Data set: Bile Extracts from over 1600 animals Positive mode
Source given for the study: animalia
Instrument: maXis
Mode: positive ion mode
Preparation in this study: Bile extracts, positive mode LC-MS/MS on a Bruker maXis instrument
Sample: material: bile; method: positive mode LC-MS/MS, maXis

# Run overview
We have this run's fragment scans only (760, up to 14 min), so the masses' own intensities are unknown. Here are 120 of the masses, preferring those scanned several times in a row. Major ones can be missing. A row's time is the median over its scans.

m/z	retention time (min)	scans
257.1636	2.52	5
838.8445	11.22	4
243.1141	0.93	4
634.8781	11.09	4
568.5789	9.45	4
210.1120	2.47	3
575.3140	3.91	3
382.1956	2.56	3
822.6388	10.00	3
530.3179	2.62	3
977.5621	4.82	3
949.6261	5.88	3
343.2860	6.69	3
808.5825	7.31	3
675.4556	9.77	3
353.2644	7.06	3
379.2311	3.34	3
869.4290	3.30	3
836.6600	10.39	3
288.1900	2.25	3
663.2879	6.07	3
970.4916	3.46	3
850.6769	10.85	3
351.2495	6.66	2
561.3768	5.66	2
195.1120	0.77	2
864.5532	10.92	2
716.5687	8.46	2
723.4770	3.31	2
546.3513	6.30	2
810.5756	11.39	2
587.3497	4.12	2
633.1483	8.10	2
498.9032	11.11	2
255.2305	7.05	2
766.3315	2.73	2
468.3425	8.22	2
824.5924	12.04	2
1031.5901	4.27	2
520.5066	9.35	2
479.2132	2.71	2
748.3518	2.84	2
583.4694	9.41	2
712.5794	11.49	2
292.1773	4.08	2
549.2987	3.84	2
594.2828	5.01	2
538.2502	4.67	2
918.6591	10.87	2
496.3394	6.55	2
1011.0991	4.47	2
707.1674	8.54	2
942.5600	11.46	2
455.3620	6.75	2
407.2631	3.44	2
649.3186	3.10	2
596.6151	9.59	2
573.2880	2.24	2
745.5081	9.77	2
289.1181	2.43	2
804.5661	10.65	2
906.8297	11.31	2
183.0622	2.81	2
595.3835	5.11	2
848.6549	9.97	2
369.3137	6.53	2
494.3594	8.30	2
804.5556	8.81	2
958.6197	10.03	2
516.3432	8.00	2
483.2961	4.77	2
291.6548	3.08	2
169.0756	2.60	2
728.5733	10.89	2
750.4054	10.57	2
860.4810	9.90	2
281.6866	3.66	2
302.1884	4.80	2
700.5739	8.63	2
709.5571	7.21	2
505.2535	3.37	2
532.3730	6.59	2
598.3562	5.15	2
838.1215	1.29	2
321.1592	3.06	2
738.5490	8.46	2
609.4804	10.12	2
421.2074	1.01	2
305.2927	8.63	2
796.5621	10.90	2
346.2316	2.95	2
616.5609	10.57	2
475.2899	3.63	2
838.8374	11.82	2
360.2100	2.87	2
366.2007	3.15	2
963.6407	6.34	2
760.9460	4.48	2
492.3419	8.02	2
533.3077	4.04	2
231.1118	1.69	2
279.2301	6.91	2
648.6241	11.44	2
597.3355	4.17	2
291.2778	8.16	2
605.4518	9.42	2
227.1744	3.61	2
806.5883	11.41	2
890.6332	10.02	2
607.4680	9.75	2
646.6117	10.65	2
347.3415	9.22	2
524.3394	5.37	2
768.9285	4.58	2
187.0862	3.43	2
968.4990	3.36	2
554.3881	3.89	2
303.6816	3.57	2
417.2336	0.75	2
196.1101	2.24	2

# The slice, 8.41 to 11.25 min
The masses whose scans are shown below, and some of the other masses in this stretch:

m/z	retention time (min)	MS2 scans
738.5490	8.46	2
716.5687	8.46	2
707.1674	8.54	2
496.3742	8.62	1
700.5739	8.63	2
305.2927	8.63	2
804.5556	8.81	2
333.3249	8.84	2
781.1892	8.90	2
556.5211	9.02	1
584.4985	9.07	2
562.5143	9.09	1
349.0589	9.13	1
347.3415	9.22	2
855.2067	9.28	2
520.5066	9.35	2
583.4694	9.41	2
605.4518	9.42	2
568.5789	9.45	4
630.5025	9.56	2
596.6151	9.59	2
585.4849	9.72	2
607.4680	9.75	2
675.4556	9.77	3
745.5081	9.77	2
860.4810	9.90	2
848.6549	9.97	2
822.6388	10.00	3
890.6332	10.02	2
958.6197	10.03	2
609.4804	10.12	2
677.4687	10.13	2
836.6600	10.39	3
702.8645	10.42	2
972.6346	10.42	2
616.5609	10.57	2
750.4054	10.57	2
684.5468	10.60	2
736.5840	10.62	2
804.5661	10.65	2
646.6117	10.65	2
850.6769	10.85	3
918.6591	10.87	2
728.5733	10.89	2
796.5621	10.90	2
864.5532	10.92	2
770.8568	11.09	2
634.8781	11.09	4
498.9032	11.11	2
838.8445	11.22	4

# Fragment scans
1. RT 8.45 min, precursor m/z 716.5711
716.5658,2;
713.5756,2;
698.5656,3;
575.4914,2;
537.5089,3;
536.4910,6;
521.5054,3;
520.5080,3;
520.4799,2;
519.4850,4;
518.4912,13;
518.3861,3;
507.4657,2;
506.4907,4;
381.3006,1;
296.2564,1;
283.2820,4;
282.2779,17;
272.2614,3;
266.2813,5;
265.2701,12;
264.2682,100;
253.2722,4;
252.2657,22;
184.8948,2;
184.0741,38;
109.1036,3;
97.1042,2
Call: C40H77NO9, [M+H]+: HexCer 34:1;O3 or an isomer (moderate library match). Sum composition; the individual chains are not resolved.
Assigned peaks:
252.2657 C17H34N+
264.2682 C18H34N+
282.2779 C18H36NO+
506.4907 C33H64NO2+
518.4912 C34H64NO2+
520.5080 C34H66NO2+
716.5658 C40H78NO9+ (precursor)

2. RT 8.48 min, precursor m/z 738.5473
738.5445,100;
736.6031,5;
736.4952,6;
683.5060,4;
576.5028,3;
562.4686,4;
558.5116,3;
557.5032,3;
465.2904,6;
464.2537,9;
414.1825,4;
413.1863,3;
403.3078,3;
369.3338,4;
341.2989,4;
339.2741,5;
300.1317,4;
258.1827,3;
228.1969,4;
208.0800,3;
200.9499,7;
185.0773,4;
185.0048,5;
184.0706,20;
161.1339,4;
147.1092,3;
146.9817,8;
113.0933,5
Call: Appears at about the same time as scan 1, and the two masses fit one molecule, C40H77NO9, as [M+H]+ there and [M+Na]+ here. Going by this scan only: Best ion formula, uncertain: C42H77NO7P+. A better scan would help confirm this.

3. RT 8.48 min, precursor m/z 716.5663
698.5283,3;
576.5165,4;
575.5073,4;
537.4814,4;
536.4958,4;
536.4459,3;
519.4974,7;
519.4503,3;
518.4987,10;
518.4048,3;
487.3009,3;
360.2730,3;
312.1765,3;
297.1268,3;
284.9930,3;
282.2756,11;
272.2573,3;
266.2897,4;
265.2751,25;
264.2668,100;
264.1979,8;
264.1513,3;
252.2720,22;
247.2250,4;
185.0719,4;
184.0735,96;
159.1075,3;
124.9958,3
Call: Candidate ion formulas, none certain: C40H78NO9+ 0.58. If right, neutral C40H77NO9, [M+H]+. Under C40H78NO9+: fragments: 576.5165 C33H70NO6+, 282.2756 C18H36NO+, 264.2668 C18H34N+. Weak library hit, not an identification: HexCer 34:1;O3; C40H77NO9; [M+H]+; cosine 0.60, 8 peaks.

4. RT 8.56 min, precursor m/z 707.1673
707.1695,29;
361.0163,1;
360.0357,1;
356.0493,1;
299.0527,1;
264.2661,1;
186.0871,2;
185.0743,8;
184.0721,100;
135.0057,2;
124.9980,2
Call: Likely siloxane background ion. A better scan would help confirm this. (p = 0.93)

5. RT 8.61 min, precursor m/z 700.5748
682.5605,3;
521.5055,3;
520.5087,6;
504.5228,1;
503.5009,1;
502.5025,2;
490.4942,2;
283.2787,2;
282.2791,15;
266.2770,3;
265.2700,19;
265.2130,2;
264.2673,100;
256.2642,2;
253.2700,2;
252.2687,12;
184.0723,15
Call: Level 3: HexCer 18:1;O2/16:0 | C40H77NO8 | [M+H]+. Double-bond positions are not determined.
Assigned peaks:
252.2687 C17H34N+
264.2673 C18H34N+
282.2791 C18H36NO+
520.5087 C34H66NO2+

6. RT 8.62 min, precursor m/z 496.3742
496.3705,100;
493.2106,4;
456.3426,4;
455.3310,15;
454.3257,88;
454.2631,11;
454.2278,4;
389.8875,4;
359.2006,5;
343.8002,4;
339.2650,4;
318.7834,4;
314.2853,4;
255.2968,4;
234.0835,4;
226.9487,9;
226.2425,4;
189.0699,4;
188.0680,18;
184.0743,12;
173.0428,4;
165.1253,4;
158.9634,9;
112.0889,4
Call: Likely formula C30H51NO3 ([M+Na]+, ion C30H51NNaO3+). (p = 0.85). Likely class: Carboxylic acids and derivatives. This ion alone may not settle the call.
Assigned peaks:
314.2853 C22H36N+
454.3257 C27H45NNaO3+
496.3705 C30H51NNaO3+ (precursor)

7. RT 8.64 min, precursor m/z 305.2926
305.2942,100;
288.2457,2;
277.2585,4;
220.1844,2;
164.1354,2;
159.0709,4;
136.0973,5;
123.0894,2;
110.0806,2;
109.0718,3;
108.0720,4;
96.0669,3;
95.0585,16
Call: Best ion formula, uncertain: C20H37N2+. A better scan would help confirm this.

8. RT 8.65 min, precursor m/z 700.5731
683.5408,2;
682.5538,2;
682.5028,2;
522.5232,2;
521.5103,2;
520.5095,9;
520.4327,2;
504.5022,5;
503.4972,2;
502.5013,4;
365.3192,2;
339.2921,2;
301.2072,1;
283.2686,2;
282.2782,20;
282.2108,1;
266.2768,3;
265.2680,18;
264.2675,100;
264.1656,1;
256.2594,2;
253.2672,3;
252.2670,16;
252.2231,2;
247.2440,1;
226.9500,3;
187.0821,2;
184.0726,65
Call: Fragments are those of a hexosylceramide. Mass fits HexCer 18:1;O2/16:0, C40H77NO8, as [M+H]+. Double-bond positions are not determined.
Assigned peaks:
252.2670 C17H34N+
264.2675 C18H34N+
282.2782 C18H36NO+
520.5095 C34H66NO2+

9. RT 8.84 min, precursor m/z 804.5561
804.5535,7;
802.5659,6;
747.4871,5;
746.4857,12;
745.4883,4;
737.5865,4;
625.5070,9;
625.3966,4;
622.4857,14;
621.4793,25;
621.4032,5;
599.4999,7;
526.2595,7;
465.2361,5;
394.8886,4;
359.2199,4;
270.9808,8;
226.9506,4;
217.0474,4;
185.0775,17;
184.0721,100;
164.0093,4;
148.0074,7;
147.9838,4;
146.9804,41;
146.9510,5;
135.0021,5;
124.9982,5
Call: Probably PC 38:7, C46H78NO8P, as [M+H]+. (p = 0.87).
Assigned peaks:
124.9982 C2H6O4P+
184.0721 C5H15NO4P+
465.2361 C25H38O6P+
599.4999 C39H67O4+
804.5535 C46H79NO8P+ (precursor)

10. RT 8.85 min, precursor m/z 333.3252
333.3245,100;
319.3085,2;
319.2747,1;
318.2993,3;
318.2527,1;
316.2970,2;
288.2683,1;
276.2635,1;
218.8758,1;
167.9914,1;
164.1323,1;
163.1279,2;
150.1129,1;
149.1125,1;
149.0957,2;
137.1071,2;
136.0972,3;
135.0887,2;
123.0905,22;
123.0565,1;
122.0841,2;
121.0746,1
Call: Ion formula C22H41N2+; adduct and structure open. A better scan would help confirm this. (p = 0.91).
Assigned peaks:
123.0905 C7H11N2+
137.1071 C8H13N2+
288.2683 C20H34N+
316.2970 C22H38N+
319.3085 C21H39N2+
333.3245 C22H41N2+ (precursor)

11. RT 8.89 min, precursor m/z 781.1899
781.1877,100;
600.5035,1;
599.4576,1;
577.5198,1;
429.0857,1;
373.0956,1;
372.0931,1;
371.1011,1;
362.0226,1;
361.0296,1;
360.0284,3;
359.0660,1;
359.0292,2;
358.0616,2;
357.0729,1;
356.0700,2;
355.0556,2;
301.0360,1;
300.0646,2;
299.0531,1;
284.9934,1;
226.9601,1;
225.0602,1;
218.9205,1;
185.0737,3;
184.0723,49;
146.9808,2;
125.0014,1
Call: Likely siloxane background ion. A better scan would help confirm this. (p = 0.93)

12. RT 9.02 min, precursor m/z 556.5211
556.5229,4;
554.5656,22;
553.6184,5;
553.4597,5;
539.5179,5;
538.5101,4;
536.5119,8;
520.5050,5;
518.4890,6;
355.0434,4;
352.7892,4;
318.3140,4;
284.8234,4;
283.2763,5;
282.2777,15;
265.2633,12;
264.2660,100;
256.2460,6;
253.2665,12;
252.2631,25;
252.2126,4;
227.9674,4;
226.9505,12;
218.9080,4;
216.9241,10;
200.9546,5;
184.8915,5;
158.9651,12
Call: Candidate ion formulas, none certain: C36H66N3O+ 0.09. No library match.

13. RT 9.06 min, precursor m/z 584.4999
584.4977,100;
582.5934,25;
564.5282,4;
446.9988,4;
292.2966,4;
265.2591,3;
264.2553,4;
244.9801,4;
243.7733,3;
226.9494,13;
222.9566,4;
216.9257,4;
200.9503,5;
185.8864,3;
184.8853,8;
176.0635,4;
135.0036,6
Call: Ion formula C38H66NO3+; adduct and structure open. A better scan would help confirm this.

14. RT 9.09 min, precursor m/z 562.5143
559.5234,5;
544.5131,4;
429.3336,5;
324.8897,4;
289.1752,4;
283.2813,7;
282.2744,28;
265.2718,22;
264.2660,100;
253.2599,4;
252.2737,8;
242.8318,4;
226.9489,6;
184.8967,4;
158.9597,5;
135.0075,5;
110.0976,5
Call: Probably Cer 36:3;O2, C36H67NO3, as [M+H]+. A better scan would help confirm this. (p = 0.73).
Assigned peaks:
264.2660 C18H34N+

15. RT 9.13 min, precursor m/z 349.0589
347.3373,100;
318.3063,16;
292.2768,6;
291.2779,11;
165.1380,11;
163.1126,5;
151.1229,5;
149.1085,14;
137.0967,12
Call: Fragments with one fitting formula: 137.0967 C9H13O+. Formula: undetermined. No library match.

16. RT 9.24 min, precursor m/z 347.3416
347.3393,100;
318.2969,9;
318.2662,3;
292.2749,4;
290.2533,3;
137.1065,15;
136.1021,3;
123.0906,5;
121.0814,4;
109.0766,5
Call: Best ion formula, uncertain: C23H43N2+.

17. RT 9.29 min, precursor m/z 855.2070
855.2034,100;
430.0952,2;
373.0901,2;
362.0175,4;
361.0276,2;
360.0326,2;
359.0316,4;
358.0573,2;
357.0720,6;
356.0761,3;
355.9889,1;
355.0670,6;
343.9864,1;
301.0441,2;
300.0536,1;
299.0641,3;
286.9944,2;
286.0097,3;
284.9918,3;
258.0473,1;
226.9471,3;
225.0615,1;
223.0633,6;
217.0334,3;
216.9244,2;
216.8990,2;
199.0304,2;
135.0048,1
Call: Best ion formula, uncertain: C42H40NaO18+. A better scan would help confirm this. (p = 0.74).
Assigned peaks:
135.0048 C5H4NaO3+
217.0334 C8H9O7+
225.0615 C7H13O8+
299.0641 C18H12NaO3+
301.0441 C17H10NaO4+
855.2034 C42H40NaO18+ (precursor)

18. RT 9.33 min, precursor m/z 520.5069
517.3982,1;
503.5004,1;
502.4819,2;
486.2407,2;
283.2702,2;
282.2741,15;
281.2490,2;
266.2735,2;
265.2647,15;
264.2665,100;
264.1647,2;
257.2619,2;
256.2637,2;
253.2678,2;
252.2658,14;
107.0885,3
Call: The fragments point to ceramide: Cer 18:1;O2/16:0, C34H67NO3, [M+H-H2O]+. Double-bond positions are not determined.
Assigned peaks:
252.2658 C17H34N+
264.2665 C18H34N+

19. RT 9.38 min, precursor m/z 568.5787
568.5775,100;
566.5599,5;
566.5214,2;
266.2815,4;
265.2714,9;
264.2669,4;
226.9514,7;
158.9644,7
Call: Likely inorganic or metal-containing ion. (p = 0.80)

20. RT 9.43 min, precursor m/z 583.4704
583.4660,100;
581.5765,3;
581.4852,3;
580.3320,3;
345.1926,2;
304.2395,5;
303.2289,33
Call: Candidate ion formulas, none certain: C38H63O4+ 0.14. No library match.

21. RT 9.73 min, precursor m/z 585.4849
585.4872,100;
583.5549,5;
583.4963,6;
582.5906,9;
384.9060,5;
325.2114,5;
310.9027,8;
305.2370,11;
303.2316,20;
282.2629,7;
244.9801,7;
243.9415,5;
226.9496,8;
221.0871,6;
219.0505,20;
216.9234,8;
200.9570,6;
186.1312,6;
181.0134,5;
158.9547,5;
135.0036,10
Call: Best ion formula, uncertain: C38H65O4+. This ion alone may not settle the call.

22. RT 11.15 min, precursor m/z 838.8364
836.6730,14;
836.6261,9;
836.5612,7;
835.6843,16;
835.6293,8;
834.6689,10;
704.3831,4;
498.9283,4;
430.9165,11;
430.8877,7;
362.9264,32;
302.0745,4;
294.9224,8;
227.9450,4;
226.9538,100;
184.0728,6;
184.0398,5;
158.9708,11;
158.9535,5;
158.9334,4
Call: Likely salt cluster ion. A better scan would help confirm this. (p = 0.70)

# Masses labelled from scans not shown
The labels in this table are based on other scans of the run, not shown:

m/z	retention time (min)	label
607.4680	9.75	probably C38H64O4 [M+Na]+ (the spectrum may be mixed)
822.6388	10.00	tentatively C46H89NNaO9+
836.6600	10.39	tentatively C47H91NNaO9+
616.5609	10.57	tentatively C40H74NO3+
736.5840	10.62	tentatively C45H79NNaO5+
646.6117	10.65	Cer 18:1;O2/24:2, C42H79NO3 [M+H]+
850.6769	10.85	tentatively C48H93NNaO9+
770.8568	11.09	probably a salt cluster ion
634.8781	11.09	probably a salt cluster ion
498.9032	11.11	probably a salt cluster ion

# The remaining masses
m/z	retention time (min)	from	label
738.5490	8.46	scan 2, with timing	tentatively C42H77NO7P+, though it may just be [M+Na]+ of the molecule that gives 716.5687 (tentatively HexCer 34:1;O3 or an isomer)
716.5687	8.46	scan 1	tentatively HexCer 34:1;O3 or an isomer, C40H77NO9 [M+H]+
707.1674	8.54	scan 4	probably a siloxane background ion
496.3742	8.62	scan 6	probably C30H51NO3 [M+Na]+
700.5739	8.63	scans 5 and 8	HexCer 18:1;O2/16:0, C40H77NO8 [M+H]+
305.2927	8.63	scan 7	tentatively C20H37N2+
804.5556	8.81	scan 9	likely PC 38:7, C46H78NO8P [M+H]+
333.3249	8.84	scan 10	probably C22H41N2+
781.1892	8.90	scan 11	probably a siloxane background ion
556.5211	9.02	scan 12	unlabelled
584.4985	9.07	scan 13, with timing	probably C38H66NO3+, though it may just be [M+Na]+ of the molecule that gives 562.5143 (likely Cer 36:3;O2)
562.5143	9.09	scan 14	likely Cer 36:3;O2, C36H67NO3 [M+H]+
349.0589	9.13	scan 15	unlabelled
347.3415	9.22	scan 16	tentatively C23H43N2+
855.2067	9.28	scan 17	tentatively C42H40NaO18+
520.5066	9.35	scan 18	Cer 18:1;O2/16:0, C34H67NO3 [M+H-H2O]+
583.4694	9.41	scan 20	unlabelled
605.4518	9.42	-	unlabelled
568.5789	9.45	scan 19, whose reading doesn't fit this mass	unlabelled
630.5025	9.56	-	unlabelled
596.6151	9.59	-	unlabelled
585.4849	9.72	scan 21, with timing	probably [M+H]+ of the molecule that gives 607.4680 (C38H64O4)
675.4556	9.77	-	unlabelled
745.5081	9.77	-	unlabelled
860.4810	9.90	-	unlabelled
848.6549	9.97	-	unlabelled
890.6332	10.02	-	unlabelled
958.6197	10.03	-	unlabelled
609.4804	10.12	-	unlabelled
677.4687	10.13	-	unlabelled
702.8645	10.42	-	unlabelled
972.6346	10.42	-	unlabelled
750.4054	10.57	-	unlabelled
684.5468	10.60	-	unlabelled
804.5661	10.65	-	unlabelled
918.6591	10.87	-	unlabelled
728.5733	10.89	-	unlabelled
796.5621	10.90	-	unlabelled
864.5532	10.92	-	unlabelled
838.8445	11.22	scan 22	probably a salt cluster ion

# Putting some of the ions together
- At 9.75 min, 2 masses probably come from one molecule, C38H64O4: 607.4680 [M+Na]+ and 585.4849 [M+H]+.